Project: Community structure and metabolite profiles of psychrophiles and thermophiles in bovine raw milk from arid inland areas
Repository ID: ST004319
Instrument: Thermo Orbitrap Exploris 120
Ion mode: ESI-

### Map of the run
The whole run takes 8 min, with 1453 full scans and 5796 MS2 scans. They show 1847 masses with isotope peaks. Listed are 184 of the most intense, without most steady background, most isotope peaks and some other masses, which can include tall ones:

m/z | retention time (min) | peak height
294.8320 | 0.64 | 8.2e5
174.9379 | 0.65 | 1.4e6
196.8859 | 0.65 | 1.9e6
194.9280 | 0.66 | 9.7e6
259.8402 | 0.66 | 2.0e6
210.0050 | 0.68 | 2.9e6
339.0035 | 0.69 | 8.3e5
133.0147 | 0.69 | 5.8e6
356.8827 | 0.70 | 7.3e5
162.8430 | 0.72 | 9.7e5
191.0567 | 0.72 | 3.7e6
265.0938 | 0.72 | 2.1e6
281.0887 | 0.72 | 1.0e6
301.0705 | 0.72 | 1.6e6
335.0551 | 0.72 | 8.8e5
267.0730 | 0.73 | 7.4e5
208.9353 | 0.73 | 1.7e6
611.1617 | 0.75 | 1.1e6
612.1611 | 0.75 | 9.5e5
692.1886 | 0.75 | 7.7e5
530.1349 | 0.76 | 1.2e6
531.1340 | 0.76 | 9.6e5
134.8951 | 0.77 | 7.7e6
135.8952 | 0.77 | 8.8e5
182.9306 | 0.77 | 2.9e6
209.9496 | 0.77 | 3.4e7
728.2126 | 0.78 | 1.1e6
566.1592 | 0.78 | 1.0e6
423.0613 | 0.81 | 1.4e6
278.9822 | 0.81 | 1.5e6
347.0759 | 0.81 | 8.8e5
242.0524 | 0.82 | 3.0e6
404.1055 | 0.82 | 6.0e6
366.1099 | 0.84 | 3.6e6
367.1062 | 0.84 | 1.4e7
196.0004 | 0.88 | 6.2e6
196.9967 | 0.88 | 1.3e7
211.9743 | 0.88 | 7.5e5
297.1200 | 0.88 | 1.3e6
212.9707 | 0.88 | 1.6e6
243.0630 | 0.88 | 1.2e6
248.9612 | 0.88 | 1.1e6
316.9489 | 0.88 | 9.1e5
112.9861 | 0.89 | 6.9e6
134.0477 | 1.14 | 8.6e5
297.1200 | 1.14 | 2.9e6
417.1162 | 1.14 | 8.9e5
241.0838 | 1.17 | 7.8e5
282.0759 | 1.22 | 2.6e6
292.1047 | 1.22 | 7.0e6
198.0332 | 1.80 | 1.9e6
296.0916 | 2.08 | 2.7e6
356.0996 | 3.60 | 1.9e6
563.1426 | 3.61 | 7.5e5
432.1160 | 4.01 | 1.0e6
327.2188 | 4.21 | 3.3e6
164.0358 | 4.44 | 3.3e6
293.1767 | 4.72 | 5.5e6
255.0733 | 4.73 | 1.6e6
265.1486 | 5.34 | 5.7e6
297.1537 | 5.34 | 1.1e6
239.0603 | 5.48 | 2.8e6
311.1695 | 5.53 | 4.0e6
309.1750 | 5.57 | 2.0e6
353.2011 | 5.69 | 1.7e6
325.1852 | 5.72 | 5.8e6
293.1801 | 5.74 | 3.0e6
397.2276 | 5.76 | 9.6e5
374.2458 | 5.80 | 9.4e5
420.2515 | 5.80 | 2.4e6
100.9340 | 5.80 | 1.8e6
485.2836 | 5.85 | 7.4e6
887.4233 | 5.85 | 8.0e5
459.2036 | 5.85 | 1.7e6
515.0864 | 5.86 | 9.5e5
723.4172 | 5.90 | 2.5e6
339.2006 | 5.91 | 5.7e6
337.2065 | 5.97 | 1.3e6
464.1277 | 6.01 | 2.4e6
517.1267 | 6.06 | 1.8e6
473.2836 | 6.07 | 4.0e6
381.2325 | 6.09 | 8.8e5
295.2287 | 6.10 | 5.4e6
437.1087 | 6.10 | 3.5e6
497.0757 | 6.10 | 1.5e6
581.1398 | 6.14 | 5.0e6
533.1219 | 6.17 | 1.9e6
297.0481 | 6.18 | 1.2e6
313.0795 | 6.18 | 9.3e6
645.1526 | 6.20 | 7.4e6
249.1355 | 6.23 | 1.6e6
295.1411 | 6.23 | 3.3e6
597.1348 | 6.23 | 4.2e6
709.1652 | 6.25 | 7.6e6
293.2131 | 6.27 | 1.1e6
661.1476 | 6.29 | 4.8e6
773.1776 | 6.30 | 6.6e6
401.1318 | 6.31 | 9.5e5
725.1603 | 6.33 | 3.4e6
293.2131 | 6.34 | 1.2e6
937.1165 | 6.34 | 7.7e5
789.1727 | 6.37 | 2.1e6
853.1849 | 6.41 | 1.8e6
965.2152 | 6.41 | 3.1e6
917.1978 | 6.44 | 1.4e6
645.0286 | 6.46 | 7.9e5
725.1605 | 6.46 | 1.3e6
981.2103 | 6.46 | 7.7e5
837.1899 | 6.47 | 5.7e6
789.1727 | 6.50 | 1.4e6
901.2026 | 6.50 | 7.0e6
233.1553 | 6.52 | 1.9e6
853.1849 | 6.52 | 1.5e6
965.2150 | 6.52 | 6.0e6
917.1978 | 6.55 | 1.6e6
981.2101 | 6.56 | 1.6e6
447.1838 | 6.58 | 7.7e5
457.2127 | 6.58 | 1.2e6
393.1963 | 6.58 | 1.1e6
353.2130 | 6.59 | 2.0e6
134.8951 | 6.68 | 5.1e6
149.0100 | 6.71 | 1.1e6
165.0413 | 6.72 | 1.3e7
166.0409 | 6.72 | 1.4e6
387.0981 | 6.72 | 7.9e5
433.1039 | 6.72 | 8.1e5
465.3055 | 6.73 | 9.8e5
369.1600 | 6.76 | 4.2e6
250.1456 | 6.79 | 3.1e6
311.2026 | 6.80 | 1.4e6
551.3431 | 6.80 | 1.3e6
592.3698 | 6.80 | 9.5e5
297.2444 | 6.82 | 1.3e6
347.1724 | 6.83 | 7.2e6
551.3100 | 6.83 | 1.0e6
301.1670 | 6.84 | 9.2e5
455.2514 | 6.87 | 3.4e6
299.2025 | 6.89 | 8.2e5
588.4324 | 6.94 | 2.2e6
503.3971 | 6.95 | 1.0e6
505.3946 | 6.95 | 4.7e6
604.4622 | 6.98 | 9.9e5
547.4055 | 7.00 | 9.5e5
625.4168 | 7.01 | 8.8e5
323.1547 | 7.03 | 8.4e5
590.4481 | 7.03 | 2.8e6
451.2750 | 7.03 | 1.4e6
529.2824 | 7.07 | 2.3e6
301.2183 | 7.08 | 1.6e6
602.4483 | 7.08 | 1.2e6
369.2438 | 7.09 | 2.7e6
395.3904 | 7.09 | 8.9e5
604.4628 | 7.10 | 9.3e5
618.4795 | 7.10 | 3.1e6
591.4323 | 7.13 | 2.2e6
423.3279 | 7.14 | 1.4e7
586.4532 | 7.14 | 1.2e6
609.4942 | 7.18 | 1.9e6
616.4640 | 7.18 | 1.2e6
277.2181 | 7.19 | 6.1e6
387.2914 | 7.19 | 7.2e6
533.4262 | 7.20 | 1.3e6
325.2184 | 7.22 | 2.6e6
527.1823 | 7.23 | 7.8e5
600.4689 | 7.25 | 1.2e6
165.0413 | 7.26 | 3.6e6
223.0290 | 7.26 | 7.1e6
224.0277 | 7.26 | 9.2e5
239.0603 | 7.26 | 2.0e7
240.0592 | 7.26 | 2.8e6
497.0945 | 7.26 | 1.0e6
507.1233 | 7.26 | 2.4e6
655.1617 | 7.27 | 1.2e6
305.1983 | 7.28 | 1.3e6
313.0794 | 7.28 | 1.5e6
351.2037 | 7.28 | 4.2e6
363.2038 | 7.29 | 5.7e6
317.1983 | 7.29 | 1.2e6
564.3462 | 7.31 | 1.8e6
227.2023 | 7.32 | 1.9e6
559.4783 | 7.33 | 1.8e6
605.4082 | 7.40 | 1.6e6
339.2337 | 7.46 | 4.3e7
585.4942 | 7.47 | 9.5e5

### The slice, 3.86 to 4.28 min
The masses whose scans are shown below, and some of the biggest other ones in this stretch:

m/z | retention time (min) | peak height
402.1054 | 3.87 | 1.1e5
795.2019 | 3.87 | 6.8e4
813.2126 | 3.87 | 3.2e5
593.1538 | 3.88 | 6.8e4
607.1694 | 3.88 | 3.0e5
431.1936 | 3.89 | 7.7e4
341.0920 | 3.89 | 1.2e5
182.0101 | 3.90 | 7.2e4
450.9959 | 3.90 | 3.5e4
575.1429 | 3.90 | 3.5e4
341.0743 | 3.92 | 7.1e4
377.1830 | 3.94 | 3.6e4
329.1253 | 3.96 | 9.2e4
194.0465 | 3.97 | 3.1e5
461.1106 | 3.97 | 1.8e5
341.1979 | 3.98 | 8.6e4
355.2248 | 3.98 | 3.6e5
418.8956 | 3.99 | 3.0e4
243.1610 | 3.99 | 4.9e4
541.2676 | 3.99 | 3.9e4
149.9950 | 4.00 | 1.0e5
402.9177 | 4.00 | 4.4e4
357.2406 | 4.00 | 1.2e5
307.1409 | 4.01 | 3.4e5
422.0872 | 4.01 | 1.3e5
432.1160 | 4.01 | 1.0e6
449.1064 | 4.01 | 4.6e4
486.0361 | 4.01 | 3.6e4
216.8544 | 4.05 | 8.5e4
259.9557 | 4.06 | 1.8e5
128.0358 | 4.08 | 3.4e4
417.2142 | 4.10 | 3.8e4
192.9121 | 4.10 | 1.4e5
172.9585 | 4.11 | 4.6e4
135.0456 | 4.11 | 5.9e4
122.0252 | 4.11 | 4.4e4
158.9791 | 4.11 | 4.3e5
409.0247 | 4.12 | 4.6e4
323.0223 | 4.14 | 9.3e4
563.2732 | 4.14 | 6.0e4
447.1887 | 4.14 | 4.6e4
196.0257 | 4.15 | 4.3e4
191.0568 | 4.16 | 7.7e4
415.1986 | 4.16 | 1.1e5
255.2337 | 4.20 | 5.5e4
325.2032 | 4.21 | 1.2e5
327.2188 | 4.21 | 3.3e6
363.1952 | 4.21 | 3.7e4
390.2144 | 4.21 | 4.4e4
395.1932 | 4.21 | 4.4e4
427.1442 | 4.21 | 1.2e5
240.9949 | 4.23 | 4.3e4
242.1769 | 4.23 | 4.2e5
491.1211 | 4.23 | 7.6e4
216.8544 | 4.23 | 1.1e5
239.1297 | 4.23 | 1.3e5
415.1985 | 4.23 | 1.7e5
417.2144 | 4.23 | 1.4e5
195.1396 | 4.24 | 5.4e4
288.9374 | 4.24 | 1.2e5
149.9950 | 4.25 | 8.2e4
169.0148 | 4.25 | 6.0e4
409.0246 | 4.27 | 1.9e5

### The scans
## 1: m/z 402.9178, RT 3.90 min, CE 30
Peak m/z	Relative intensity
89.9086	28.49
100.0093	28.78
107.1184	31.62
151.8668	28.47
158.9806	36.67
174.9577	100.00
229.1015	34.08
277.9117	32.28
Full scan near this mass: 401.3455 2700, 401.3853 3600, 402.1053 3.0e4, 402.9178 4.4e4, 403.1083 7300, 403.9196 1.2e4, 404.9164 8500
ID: Reads as inorganic or metal-containing ion. (p = 0.65)

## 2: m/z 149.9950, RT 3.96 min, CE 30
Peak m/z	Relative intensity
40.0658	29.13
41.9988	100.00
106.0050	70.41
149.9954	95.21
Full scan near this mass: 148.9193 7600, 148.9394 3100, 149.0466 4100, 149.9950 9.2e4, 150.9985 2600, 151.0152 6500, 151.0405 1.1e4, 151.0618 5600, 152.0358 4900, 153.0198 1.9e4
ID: The ion is C5N3O3-. A better scan would help confirm this.

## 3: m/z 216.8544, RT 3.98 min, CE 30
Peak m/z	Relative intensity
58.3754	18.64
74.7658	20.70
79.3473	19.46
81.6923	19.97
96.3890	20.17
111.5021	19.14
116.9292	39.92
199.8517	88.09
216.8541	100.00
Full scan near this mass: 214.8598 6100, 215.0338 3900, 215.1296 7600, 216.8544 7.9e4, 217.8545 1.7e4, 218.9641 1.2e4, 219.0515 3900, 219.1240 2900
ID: Reads as inorganic or metal-containing ion. (p = 0.80)

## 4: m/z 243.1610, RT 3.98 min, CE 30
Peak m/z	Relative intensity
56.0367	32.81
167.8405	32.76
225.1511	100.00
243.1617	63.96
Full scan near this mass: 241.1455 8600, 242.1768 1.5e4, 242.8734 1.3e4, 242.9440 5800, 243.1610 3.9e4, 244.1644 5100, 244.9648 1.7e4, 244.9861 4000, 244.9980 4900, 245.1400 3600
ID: Tentatively Brassylic acid, O=C(O)CCCCCCCCCCCC(=O)O or a related isomer (C13H24O4, [M-H]-). (p = 0.52).
Possible structures for C13H24O4 [M-H]- (probability): Brassylic acid, O=C(O)CCCCCCCCCCCC(=O)O 0.41; 2-(7-methyloctyl)butanedioic acid, CC(C)CCCCCCC(CC(=O)O)C(=O)O 0.04; something else 0.55
Assigned peaks: 225.1511 C13H21O3- (loss of H2O); 243.1617 precursor

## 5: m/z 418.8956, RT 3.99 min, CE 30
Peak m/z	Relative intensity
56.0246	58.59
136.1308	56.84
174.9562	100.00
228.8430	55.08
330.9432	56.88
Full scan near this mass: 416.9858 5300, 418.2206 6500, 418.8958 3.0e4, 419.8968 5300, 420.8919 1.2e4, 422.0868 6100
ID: Reads as inorganic or metal-containing ion. (p = 0.65)

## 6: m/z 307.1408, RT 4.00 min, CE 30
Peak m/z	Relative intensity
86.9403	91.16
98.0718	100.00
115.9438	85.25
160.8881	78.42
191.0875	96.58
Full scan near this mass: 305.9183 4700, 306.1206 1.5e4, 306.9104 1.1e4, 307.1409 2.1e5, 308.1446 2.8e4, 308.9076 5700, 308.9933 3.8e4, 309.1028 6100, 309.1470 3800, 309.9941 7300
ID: Ion formula probably C13H23O8-. Some main peaks are unassigned, so the spectrum may be mixed.

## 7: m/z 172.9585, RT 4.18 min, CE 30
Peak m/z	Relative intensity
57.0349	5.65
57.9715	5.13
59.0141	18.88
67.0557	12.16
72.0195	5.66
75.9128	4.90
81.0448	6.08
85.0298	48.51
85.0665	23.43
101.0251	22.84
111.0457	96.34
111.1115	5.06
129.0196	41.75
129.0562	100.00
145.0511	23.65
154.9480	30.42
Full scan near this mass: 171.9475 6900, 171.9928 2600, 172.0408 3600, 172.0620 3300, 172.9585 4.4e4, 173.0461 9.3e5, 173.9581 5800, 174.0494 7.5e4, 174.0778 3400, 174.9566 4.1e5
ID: Losses from the precursor: H2O to 154.9480. The spectrum may be mixed.

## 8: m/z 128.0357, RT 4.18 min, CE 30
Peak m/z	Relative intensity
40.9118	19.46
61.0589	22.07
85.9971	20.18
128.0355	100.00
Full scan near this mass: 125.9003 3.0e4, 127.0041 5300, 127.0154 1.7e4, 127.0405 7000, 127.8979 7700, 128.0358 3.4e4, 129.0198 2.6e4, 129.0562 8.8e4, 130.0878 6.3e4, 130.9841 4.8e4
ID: The ion is C5H6NO3-.

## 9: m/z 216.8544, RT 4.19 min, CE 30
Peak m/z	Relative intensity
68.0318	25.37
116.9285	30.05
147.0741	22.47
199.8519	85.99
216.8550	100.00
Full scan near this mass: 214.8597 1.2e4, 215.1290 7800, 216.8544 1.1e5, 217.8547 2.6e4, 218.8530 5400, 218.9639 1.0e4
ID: Reads as inorganic or metal-containing ion. (p = 0.65)

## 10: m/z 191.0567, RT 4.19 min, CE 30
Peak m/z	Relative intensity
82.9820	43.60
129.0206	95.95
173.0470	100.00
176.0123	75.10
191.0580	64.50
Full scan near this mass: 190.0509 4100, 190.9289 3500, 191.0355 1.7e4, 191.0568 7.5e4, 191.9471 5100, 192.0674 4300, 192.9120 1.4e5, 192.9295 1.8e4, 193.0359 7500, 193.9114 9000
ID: The ion is C7H11O6-. A better scan would help confirm this. (p = 0.97).
Assigned peaks: 129.0206 C5H5O4- (loss of C2H6O2); 173.0470 C7H9O5- (loss of H2O); 191.0580 precursor

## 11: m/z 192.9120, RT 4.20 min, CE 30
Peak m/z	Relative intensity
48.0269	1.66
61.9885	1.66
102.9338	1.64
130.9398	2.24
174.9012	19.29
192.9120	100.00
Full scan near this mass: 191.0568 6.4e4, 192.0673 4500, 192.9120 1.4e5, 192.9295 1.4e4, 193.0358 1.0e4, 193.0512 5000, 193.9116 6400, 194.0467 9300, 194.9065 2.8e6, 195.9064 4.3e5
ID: Reads as inorganic or metal-containing ion. (p = 0.80)

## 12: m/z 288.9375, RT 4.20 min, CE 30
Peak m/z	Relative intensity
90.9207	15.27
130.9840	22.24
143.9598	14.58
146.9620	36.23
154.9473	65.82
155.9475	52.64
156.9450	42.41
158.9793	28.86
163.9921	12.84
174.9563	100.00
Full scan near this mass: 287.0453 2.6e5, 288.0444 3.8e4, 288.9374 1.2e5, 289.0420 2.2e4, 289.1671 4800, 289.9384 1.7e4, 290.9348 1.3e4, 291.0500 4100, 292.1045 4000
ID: Reads as inorganic or metal-containing ion. (p = 0.80)

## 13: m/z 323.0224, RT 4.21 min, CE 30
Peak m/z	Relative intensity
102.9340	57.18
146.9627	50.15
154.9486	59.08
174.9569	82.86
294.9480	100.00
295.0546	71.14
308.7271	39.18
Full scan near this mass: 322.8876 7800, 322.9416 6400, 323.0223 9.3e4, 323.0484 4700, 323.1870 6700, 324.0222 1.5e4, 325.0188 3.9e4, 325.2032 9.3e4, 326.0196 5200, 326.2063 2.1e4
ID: Reads as inorganic or metal-containing ion. (p = 0.80)

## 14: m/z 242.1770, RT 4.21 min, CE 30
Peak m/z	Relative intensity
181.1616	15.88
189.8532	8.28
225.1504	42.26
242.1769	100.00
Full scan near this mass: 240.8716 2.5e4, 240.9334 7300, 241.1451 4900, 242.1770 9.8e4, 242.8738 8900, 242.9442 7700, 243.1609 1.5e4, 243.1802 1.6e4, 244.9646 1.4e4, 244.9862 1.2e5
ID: The ion is C13H24NO3-. (p = 0.98).
Possible structures for C13H25NO3 [M-H]- (probability): 2-amino-4-oxotridecanoic acid, CCCCCCCCCC(=O)CC(N)C(=O)O 0.08; Val-C8:0, CCCCCCCC(=O)NC(C(=O)O)C(C)C 0.03; something else 0.89
Assigned peaks: 225.1504 C13H21O3- (loss of NH3); 242.1769 precursor

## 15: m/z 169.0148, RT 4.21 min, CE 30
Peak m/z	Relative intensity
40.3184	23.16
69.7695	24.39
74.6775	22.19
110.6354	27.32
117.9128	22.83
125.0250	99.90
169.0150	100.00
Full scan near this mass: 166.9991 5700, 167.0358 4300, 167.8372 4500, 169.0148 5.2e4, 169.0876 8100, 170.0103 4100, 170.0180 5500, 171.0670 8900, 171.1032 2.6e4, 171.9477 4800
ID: The ion is C7H5O5-. A better scan would help confirm this.

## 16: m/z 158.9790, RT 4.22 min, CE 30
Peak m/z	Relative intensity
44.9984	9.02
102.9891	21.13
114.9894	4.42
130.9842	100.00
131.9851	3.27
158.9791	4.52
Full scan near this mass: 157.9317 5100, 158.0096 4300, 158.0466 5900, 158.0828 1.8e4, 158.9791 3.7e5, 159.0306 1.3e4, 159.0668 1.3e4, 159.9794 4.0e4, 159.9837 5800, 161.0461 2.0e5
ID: Probably not a sample metabolite as such: magnesium adduct ion, MgC3H3O6-. (p = 0.86)

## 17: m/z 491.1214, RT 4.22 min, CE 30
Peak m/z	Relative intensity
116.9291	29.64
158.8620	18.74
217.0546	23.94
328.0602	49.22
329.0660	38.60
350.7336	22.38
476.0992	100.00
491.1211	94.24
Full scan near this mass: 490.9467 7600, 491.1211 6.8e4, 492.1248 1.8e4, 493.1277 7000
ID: Ion formula probably C23H23O12-. A better scan would help confirm this. (p = 0.73).
Possible structures for C23H24O12 [M-H]- (probability): COc1c(OC2OC(CO)C(O)C(O)C2O)cc2c(c1O)C(=O)c1c(cc(C)c(O)c1OC)C2=O 0.09; COc1cc(-c2cc(=O)c3c(O)cc(OC4(CO)OCC(O)C(O)C4O)cc3o2)cc(OC)c1O 0.04; COc1oc2cc(OC3OC(CO)C(O)C(O)C3O)c(OC)c(O)c2c(=O)c1-c1ccc(O)cc1 0.03; something else 0.84
Assigned peaks: 328.0602 C17H12O7-•; 476.0992 C22H20O12-•; 491.1211 precursor

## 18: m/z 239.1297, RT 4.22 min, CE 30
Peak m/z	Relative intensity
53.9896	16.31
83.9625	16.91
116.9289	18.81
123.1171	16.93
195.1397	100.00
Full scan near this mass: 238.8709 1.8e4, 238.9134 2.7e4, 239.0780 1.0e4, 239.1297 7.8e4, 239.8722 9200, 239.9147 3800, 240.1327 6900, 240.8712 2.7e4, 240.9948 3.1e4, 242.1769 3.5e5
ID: Likely formula C13H20O4 ([M-H]-, ion C13H19O4-). (p = 0.72).
Assigned peaks: 195.1397 C12H19O2- (loss of CO2)

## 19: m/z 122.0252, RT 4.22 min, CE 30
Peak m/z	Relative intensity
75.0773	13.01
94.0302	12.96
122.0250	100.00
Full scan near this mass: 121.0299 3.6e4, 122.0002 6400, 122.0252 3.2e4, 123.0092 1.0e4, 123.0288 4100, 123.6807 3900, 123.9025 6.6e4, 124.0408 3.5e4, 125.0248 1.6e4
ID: The ion is C6H4NO2-. A better scan would help confirm this.

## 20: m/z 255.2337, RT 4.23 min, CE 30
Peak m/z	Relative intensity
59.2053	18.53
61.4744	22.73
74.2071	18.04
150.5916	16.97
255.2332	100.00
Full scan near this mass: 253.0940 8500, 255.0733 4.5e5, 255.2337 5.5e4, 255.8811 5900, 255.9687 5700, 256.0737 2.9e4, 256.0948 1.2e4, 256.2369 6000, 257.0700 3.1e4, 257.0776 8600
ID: Ion formula probably C16H31O2-. A better scan would help confirm this. The spectrum may be mixed.

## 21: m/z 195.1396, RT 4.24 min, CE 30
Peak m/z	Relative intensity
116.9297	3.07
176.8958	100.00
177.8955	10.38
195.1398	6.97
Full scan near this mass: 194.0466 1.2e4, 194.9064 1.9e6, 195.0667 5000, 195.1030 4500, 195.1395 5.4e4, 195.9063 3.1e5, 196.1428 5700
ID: The ion is C12H19O2-. Possibly formed in the source. The spectrum may be mixed.

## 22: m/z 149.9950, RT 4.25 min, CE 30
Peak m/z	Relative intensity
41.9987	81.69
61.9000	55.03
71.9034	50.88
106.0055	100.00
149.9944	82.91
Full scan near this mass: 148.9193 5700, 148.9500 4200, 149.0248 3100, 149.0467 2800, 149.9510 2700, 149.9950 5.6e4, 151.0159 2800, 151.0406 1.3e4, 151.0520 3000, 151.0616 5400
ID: Ion formula probably C5N3O3-.

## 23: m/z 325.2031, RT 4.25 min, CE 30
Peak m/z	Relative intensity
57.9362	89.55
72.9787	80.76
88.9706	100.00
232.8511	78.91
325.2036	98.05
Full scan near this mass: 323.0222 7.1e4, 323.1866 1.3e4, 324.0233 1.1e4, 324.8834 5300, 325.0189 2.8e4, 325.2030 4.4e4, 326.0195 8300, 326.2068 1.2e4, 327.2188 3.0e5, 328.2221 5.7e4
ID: Ion formula probably C18H29O5-. Some main peaks are unassigned, so the spectrum may be mixed.

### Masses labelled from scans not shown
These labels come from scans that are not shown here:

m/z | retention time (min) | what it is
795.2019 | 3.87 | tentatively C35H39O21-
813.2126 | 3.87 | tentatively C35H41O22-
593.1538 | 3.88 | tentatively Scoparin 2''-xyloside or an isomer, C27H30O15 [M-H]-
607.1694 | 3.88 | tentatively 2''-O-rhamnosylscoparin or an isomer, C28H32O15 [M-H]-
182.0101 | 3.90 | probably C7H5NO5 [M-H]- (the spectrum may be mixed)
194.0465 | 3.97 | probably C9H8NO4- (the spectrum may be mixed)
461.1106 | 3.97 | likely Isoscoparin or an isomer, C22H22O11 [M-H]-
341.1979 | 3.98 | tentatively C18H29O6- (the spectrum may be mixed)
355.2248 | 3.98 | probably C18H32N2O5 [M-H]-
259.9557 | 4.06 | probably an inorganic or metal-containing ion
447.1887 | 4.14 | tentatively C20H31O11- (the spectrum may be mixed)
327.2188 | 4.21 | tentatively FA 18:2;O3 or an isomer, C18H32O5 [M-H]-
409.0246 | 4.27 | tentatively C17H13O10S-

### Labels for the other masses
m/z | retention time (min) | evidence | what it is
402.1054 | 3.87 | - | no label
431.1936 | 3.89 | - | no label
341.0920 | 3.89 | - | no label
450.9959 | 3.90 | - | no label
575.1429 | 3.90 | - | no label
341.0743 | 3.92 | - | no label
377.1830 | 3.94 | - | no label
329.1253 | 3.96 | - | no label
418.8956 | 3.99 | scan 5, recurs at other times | probably an inorganic or metal-containing ion (perhaps background, or a peak's tail)
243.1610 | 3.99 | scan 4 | tentatively Brassylic acid or an isomer, C13H24O4 [M-H]-, usually a lab contaminant
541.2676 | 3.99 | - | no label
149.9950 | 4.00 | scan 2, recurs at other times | probably C5N3O3- (perhaps background, or a peak's tail)
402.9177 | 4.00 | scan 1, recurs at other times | probably an inorganic or metal-containing ion (perhaps background, or a peak's tail)
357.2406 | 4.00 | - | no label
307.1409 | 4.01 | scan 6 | tentatively C13H23O8- (the spectrum may be mixed)
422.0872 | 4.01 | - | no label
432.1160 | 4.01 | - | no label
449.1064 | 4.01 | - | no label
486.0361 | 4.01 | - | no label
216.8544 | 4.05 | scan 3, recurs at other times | probably an inorganic or metal-containing ion (perhaps background, or a peak's tail)
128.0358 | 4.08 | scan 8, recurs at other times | probably C5H6NO3- (perhaps background, or a peak's tail)
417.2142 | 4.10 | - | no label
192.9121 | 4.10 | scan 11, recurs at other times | probably an inorganic or metal-containing ion (perhaps background, or a peak's tail)
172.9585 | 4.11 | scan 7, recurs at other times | no label (perhaps background, or a peak's tail)
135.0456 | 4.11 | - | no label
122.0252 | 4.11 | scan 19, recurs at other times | probably C6H4NO2- (perhaps background, or a peak's tail)
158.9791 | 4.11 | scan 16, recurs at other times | probably a magnesium adduct ion (perhaps background, or a peak's tail)
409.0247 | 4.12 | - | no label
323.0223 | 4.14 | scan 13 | probably an inorganic or metal-containing ion
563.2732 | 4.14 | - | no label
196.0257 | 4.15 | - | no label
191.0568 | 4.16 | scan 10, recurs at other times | probably C7H11O6- (perhaps background, or a peak's tail)
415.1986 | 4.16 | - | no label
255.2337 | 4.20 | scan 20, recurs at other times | tentatively C16H31O2- (the spectrum may be mixed) (perhaps background, or a peak's tail)
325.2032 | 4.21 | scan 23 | tentatively C18H29O5- (the spectrum may be mixed)
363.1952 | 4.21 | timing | probably [M+Cl]- of the molecule that gives 327.2188 (tentatively FA 18:2;O3 or an isomer)
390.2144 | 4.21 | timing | probably [M+NO3]- of the molecule that gives 327.2188 (tentatively FA 18:2;O3 or an isomer)
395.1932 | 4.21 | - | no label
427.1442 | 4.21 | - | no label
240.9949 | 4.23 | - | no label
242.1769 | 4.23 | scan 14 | C13H24NO3-
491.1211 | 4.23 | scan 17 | tentatively C23H23O12-
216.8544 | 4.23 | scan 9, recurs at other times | probably an inorganic or metal-containing ion (perhaps background, or a peak's tail)
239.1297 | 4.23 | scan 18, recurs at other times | probably C13H20O4 [M-H]- (perhaps background, or a peak's tail)
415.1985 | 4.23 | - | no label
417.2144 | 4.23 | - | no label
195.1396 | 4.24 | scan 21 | probably C12H19O2- (the spectrum may be mixed)
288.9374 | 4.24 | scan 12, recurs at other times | probably an inorganic or metal-containing ion (perhaps background, or a peak's tail)
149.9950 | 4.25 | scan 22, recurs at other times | tentatively C5N3O3- (perhaps background, or a peak's tail)
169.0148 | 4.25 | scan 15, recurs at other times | probably C7H5O5- (perhaps background, or a peak's tail)

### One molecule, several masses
- At 4.21 min, 3 masses probably come from one molecule, tentatively FA 18:2;O3 or an isomer (C18H32O5): 327.2188 [M-H]-, 363.1952 [M+Cl]- and 390.2144 [M+NO3]-.